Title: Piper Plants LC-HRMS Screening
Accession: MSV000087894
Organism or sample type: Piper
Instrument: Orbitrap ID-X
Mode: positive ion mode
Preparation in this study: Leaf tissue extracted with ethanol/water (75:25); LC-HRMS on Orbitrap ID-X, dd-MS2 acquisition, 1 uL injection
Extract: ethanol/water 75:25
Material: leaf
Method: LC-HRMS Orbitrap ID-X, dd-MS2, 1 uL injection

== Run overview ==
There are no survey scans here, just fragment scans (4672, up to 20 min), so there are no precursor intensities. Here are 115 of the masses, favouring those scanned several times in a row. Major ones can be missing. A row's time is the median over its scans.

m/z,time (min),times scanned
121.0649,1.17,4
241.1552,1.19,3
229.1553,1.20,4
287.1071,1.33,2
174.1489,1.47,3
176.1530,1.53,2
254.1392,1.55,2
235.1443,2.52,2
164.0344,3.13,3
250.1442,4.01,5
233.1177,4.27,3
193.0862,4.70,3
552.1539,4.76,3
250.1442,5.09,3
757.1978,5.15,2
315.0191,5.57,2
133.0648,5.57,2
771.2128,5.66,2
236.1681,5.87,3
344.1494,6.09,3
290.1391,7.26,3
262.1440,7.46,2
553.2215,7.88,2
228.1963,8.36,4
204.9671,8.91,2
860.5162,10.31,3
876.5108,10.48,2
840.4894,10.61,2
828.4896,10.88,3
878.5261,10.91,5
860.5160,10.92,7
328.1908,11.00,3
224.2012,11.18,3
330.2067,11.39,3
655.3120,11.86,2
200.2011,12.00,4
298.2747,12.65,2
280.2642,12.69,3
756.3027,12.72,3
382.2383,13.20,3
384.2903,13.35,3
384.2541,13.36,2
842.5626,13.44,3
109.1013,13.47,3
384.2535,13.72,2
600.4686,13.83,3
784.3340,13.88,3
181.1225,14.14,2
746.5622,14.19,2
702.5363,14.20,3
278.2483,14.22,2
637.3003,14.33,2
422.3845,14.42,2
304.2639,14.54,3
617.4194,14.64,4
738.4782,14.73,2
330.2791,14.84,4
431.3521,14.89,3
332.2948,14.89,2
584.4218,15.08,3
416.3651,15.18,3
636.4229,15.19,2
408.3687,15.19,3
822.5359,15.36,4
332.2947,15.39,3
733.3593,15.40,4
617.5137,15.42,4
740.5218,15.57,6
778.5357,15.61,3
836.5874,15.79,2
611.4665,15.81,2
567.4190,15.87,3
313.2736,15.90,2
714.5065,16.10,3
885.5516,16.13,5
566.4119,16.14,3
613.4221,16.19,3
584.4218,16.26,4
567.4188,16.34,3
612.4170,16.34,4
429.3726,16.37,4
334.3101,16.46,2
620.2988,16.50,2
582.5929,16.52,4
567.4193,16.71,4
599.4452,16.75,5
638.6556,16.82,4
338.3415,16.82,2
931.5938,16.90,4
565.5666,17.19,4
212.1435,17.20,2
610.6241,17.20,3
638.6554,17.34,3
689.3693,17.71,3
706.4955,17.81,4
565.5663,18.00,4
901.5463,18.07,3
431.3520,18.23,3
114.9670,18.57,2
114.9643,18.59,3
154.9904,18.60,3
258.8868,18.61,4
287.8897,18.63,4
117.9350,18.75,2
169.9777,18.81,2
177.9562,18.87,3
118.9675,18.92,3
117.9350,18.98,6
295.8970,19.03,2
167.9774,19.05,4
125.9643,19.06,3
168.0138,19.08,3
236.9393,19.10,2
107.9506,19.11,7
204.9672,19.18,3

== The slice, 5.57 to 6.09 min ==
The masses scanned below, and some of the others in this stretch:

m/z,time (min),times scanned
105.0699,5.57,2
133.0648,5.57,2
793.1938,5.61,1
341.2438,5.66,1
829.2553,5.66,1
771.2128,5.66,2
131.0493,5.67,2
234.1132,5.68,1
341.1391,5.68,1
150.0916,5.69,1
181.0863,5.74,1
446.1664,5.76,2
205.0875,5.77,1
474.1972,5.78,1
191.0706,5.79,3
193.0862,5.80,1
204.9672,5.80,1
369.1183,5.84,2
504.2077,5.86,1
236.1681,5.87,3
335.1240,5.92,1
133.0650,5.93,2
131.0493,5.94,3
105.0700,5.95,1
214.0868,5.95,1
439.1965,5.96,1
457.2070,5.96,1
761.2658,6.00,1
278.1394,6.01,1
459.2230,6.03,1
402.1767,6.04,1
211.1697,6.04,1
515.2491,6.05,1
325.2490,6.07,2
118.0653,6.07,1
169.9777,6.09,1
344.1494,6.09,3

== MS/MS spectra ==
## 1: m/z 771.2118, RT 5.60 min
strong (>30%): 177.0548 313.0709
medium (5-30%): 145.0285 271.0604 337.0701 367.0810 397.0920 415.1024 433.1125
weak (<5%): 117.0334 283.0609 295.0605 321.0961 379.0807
Ion formula C37H39O18+; adduct and structure open. Likely class: Flavonoids.
Assigned peaks: m/z 145.0285 C9H5O2+; m/z 177.0548 C10H9O3+; m/z 271.0604 C15H11O5+; m/z 313.0709 C17H13O6+; m/z 337.0701 C19H13O6+; m/z 367.0810 C20H15O7+; m/z 397.0920 C21H17O8+; m/z 415.1024 C21H19O9+; m/z 433.1125 C21H21O10+

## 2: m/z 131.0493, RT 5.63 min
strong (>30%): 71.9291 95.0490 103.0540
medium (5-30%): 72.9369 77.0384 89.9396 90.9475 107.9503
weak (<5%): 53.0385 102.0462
Ion formula C9H7O+; adduct and structure open.

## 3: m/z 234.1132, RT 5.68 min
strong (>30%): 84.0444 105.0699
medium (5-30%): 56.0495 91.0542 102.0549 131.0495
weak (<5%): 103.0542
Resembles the [M+H]+ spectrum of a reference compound (CC(O)C(NC(=O)CCc1ccccc1)C(=O)O, m/z 252.1230); the precursor differs by -H2O. That gives C13H16NO3+. Reads as water lost: an anhydro form, or an in-source dehydration ion of the same compound. The link is tentative.
Assigned peaks: m/z 56.0495 C3H6N+; m/z 84.0444 C4H6NO+; m/z 91.0542 C7H7+; m/z 102.0549 C4H8NO2+; m/z 103.0542 C8H7+; m/z 105.0699 C8H9+

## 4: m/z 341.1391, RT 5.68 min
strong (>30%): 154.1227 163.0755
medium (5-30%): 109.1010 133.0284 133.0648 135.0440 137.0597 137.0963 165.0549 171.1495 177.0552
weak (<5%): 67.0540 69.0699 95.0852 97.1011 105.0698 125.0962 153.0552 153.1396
Tentative composition C20H21O5+. A better scan would help confirm this. Some main peaks are unassigned, so the spectrum may be mixed.

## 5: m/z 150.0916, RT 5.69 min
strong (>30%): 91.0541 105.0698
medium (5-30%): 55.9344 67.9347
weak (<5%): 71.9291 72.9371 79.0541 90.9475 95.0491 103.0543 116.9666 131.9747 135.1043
Likely formula C9H13NO2 ([M+H-H2O]+, ion C9H12NO+). A better scan would help confirm this.
Assigned peaks: m/z 79.0541 C6H7+; m/z 91.0541 C7H7+; m/z 95.0491 C6H7O+; m/z 105.0698 C8H9+

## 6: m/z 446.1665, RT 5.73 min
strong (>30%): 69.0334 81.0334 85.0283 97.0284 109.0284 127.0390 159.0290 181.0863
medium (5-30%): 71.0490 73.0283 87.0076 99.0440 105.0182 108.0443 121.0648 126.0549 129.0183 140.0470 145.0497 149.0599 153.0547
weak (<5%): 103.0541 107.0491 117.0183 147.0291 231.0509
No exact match. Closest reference: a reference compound, Cc1cc(OC2OC(COC(=O)CC(=O)O)C(O)C(O)C2O)c(C(C)C)cc1O ([M+NH4]+ 432.1864), shifted by +13.9793 (+O -H2). Likely C19H24O11, observed as [M+NH4]+. Suggests CH2 oxidized to a carbonyl. The link is tentative.
Assigned peaks: m/z 69.0334 C4H5O+; m/z 71.0490 C4H7O+; m/z 73.0283 C3H5O2+; m/z 81.0334 C5H5O+; m/z 85.0283 C4H5O2+; m/z 87.0076 C3H3O3+; m/z 97.0284 C5H5O2+; m/z 99.0440 C5H7O2+; m/z 105.0182 C3H5O4+; m/z 108.0443 C6H6NO+; m/z 109.0284 C6H5O2+; m/z 117.0183 C4H5O4+; m/z 126.0549 C6H8NO2+; m/z 127.0390 C6H7O3+; m/z 129.0183 C5H5O4+; m/z 145.0497 C6H9O4+; m/z 147.0291 C5H7O5+; m/z 149.0599 C9H9O2+; m/z 159.0290 C6H7O5+

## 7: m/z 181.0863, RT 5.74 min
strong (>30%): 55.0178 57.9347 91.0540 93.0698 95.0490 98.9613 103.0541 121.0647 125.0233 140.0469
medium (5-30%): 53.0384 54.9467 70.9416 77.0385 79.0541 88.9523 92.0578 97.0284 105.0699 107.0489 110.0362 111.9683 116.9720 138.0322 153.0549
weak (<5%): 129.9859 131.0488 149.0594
Likely formula C10H12O3 ([M+H]+, ion C10H13O3+). Likely class: Phenols.
Assigned peaks: m/z 53.0384 C4H5+; m/z 55.0178 C3H3O+; m/z 77.0385 C6H5+; m/z 79.0541 C6H7+; m/z 91.0540 C7H7+; m/z 93.0698 C7H9+; m/z 95.0490 C6H7O+; m/z 97.0284 C5H5O2+; m/z 103.0541 C8H7+; m/z 105.0699 C8H9+; m/z 107.0489 C7H7O+; m/z 110.0362 C6H6O2+•; m/z 121.0647 C8H9O+; m/z 125.0233 C6H5O3+; m/z 140.0469 C7H8O3+•; m/z 149.0594 C9H9O2+; m/z 153.0549 C8H9O3+
Chance of each structure for C10H12O3 [M+H]+: C=CCc1cc(O)c(O)c(OC)c1: 0.11; none of these: 0.89

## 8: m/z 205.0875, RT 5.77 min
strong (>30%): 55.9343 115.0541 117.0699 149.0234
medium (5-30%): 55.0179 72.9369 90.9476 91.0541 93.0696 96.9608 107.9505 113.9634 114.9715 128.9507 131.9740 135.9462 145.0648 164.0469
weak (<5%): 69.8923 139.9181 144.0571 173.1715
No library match. No confident formula. Losses from the precursor: C4H8 to 149.0234. Low-mass fragments fit 117.0699 C9H9+, 115.0541 C9H7+, 93.0696 C7H9+, 91.0541 C7H7+, 55.0179 C3H3O+. Often a marker: 91.0541 (benzyl or tropylium); isomers are possible.

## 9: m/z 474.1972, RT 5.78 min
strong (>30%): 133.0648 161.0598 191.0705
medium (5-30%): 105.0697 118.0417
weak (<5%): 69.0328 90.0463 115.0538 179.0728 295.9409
Tentative composition C21H32NO11+.
Assigned peaks: m/z 105.0697 C8H9+; m/z 115.0538 C9H7+; m/z 133.0648 C9H9O+; m/z 161.0598 C10H9O2+; m/z 191.0705 C11H11O3+

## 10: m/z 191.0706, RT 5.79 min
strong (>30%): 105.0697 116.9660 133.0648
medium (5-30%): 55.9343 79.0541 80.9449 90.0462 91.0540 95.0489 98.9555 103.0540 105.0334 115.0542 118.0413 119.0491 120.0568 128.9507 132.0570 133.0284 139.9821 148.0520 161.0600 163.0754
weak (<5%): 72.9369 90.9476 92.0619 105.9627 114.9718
Ion formula C11H11O3+; adduct and structure open.
Assigned peaks: m/z 79.0541 C6H7+; m/z 91.0540 C7H7+; m/z 95.0489 C6H7O+; m/z 103.0540 C8H7+; m/z 105.0334 C7H5O+; m/z 105.0697 C8H9+; m/z 115.0542 C9H7+; m/z 118.0413 C8H6O+•; m/z 119.0491 C8H7O+; m/z 132.0570 C9H8O+•; m/z 133.0284 C8H5O2+; m/z 133.0648 C9H9O+; m/z 148.0520 C9H8O2+•; m/z 161.0600 C10H9O2+; m/z 163.0754 C10H11O2+

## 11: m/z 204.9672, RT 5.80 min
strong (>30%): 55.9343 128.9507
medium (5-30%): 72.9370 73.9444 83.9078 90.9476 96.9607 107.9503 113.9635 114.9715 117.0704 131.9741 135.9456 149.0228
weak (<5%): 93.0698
Reads as inorganic or metal-containing ion.

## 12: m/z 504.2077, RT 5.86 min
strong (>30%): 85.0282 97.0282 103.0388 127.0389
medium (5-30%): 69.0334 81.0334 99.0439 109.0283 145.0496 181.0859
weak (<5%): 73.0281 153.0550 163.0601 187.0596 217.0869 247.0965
Likely formula C22H30O12 ([M+NH4]+, ion C22H34NO12+).
Assigned peaks: m/z 69.0334 C4H5O+; m/z 73.0281 C3H5O2+; m/z 81.0334 C5H5O+; m/z 85.0282 C4H5O2+; m/z 97.0282 C5H5O2+; m/z 99.0439 C5H7O2+; m/z 103.0388 C4H7O3+; m/z 109.0283 C6H5O2+; m/z 127.0389 C6H7O3+; m/z 145.0496 C6H9O4+; m/z 181.0859 C10H13O3+; m/z 247.0965 C14H15O4+

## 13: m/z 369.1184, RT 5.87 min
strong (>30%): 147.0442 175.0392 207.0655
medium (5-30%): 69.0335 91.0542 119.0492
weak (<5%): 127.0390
Ion formula C17H21O9+; adduct and structure open. Likely class: Cinnamic acids and derivatives.
Assigned peaks: m/z 69.0335 C4H5O+; m/z 91.0542 C7H7+; m/z 119.0492 C8H7O+; m/z 127.0390 C6H7O3+; m/z 147.0442 C9H7O2+; m/z 175.0392 C10H7O3+; m/z 207.0655 C11H11O4+

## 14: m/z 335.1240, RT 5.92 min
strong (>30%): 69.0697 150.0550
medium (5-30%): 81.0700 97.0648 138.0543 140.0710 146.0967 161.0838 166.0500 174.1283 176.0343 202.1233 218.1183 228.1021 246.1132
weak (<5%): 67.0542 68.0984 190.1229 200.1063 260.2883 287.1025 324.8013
Ion formula C16H19N2O6+; adduct and structure open.
Assigned peaks: m/z 67.0542 C5H7+; m/z 69.0697 C5H9+; m/z 81.0700 C6H9+; m/z 97.0648 C6H9O+; m/z 138.0543 C7H8NO2+; m/z 140.0710 C7H10NO2+; m/z 146.0967 C10H12N+; m/z 150.0550 C8H8NO2+; m/z 166.0500 C8H8NO3+; m/z 174.1283 C12H16N+; m/z 176.0343 C9H6NO3+; m/z 190.1229 C12H16NO+; m/z 200.1063 C13H14NO+; m/z 202.1233 C13H16NO+; m/z 218.1183 C13H16NO2+; m/z 228.1021 C14H14NO2+; m/z 287.1025 C15H15N2O4+

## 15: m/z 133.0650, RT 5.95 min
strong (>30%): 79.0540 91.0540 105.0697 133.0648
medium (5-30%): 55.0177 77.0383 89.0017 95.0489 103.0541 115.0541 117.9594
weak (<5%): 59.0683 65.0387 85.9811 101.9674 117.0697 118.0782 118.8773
Ion formula C9H9O+; adduct and structure open.
Assigned peaks: m/z 55.0177 C3H3O+; m/z 77.0383 C6H5+; m/z 79.0540 C6H7+; m/z 91.0540 C7H7+; m/z 95.0489 C6H7O+; m/z 103.0541 C8H7+; m/z 105.0697 C8H9+; m/z 115.0541 C9H7+; m/z 133.0648 precursor

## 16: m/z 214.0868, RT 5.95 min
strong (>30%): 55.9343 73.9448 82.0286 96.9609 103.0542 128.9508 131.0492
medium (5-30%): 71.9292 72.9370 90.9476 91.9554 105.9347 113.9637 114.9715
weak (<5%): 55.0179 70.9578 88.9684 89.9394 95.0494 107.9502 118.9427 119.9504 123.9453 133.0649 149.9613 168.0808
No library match. No confident formula. Low-mass fragments fit 103.0542 C8H7+, 82.0286 C4H4NO+.

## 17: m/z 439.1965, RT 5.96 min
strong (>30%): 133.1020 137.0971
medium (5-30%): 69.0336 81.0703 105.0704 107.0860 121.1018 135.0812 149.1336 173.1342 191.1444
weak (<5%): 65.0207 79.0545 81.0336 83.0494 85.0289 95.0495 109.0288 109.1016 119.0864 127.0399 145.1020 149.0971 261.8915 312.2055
Ion formula C22H31O9+; adduct and structure open. This ion alone may not settle the call.
Assigned peaks: m/z 69.0336 C4H5O+; m/z 79.0545 C6H7+; m/z 81.0703 C6H9+; m/z 105.0704 C8H9+; m/z 107.0860 C8H11+; m/z 109.1016 C8H13+; m/z 121.1018 C9H13+; m/z 133.1020 C10H13+; m/z 135.0812 C9H11O+

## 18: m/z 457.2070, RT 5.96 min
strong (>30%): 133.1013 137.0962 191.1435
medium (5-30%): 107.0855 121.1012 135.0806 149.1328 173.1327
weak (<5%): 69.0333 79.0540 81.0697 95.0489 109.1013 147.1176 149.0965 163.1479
Ion formula C22H33O10+; adduct and structure open. Likely class: Fatty Acyls.
Assigned peaks: m/z 81.0697 C6H9+; m/z 107.0855 C8H11+; m/z 121.1012 C9H13+; m/z 133.1013 C10H13+; m/z 135.0806 C9H11O+; m/z 137.0962 C9H13O+; m/z 149.1328 C11H17+; m/z 173.1327 C13H17+; m/z 191.1435 C13H19O+

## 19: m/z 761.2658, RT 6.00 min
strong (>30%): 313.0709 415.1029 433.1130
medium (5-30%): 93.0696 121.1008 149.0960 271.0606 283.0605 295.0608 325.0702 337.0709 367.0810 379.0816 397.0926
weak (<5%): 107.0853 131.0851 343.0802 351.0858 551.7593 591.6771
Likely formula C37H44O17 ([M+H]+, ion C37H45O17+). Likely class: Flavonoids.
Assigned peaks: m/z 93.0696 C7H9+; m/z 121.1008 C9H13+; m/z 149.0960 C10H13O+; m/z 271.0606 C15H11O5+; m/z 283.0605 C16H11O5+; m/z 295.0608 C17H11O5+; m/z 313.0709 C17H13O6+; m/z 325.0702 C18H13O6+; m/z 337.0709 C19H13O6+; m/z 367.0810 C20H15O7+; m/z 379.0816 C21H15O7+; m/z 397.0926 C21H17O8+; m/z 415.1029 C21H19O9+; m/z 433.1130 C21H21O10+

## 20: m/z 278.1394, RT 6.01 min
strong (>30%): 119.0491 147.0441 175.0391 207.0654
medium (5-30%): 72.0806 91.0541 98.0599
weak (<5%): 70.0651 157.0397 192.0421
Likely formula C15H19NO4 ([M+H]+, ion C15H20NO4+). Likely class: Cinnamic acids and derivatives.
Assigned peaks: m/z 72.0806 C4H10N+; m/z 91.0541 C7H7+; m/z 98.0599 C5H8NO+; m/z 119.0491 C8H7O+; m/z 147.0441 C9H7O2+; m/z 175.0391 C10H7O3+; m/z 207.0654 C11H11O4+
Chance of each structure for C15H19NO4 [M+H]+: COc1cc(C=CC(=O)N2CCCC2)cc(OC)c1O (in silico): 0.15; none of these: 0.85

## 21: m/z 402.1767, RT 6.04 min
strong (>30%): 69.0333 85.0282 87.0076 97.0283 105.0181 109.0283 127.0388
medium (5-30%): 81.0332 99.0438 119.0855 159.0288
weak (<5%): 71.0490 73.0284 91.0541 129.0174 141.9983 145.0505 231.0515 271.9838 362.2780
Likely formula C18H24O9 ([M+NH4]+, ion C18H28NO9+).
Assigned peaks: m/z 69.0333 C4H5O+; m/z 71.0490 C4H7O+; m/z 81.0332 C5H5O+; m/z 85.0282 C4H5O2+; m/z 87.0076 C3H3O3+; m/z 91.0541 C7H7+; m/z 97.0283 C5H5O2+; m/z 99.0438 C5H7O2+; m/z 105.0181 C3H5O4+; m/z 109.0283 C6H5O2+; m/z 119.0855 C9H11+; m/z 127.0388 C6H7O3+; m/z 159.0288 C6H7O5+
Chance of each structure for C18H24O9 [M+NH4]+: O=C(O)CC(=O)OCC1OC(OCCCc2ccccc2)C(O)C(O)C1O (in silico): 0.18; none of these: 0.82

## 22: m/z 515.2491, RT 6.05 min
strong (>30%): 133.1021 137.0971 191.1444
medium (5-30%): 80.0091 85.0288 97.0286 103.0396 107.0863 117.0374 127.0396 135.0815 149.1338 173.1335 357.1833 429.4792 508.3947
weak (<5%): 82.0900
Ion formula C25H39O11+; adduct and structure open. A better scan would help confirm this.

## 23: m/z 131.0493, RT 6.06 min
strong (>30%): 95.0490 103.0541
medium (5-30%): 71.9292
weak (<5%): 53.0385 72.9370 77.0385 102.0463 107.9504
Ion formula C9H7O+; adduct and structure open.
Assigned peaks: m/z 77.0385 C6H5+; m/z 103.0541 C8H7+

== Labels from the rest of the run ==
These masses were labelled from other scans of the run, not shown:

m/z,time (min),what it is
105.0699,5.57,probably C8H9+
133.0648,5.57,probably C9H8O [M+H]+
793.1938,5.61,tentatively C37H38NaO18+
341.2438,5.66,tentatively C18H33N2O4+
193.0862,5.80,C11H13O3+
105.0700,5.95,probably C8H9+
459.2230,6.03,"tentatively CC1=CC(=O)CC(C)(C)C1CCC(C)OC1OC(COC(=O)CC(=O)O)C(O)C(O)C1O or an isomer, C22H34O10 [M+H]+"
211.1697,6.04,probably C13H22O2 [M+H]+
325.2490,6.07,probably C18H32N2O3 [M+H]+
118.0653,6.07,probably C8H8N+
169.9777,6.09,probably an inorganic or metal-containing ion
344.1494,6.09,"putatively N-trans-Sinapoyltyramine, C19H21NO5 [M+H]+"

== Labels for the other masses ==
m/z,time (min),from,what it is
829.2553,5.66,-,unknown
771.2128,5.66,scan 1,C37H39O18+
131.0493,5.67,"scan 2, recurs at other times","probably C9H7O+ (perhaps background, or a peak's tail)"
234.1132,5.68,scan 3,C13H16NO3+
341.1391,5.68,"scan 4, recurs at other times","tentatively C20H21O5+ (the spectrum may be mixed) (perhaps background, or a peak's tail)"
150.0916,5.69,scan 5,probably C9H13NO2 [M+H-H2O]+
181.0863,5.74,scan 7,probably C10H12O3 [M+H]+
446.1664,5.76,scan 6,probably C19H24O11 [M+NH4]+
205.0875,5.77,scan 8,unknown
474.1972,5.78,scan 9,tentatively C21H32NO11+
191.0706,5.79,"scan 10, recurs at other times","C11H11O3+ (perhaps background, or a peak's tail)"
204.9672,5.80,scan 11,probably an inorganic or metal-containing ion
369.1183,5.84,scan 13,C17H21O9+
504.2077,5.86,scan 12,probably C22H30O12 [M+NH4]+
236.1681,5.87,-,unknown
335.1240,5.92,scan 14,C16H19N2O6+
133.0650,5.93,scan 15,C9H9O+
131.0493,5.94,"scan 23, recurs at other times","C9H7O+ (perhaps background, or a peak's tail)"
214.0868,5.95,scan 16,unknown
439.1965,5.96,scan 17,probably C22H31O9+
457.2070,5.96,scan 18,C22H33O10+
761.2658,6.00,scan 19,probably C37H44O17 [M+H]+
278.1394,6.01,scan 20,probably C15H19NO4 [M+H]+
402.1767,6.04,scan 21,probably C18H24O9 [M+NH4]+
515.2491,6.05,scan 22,probably C25H39O11+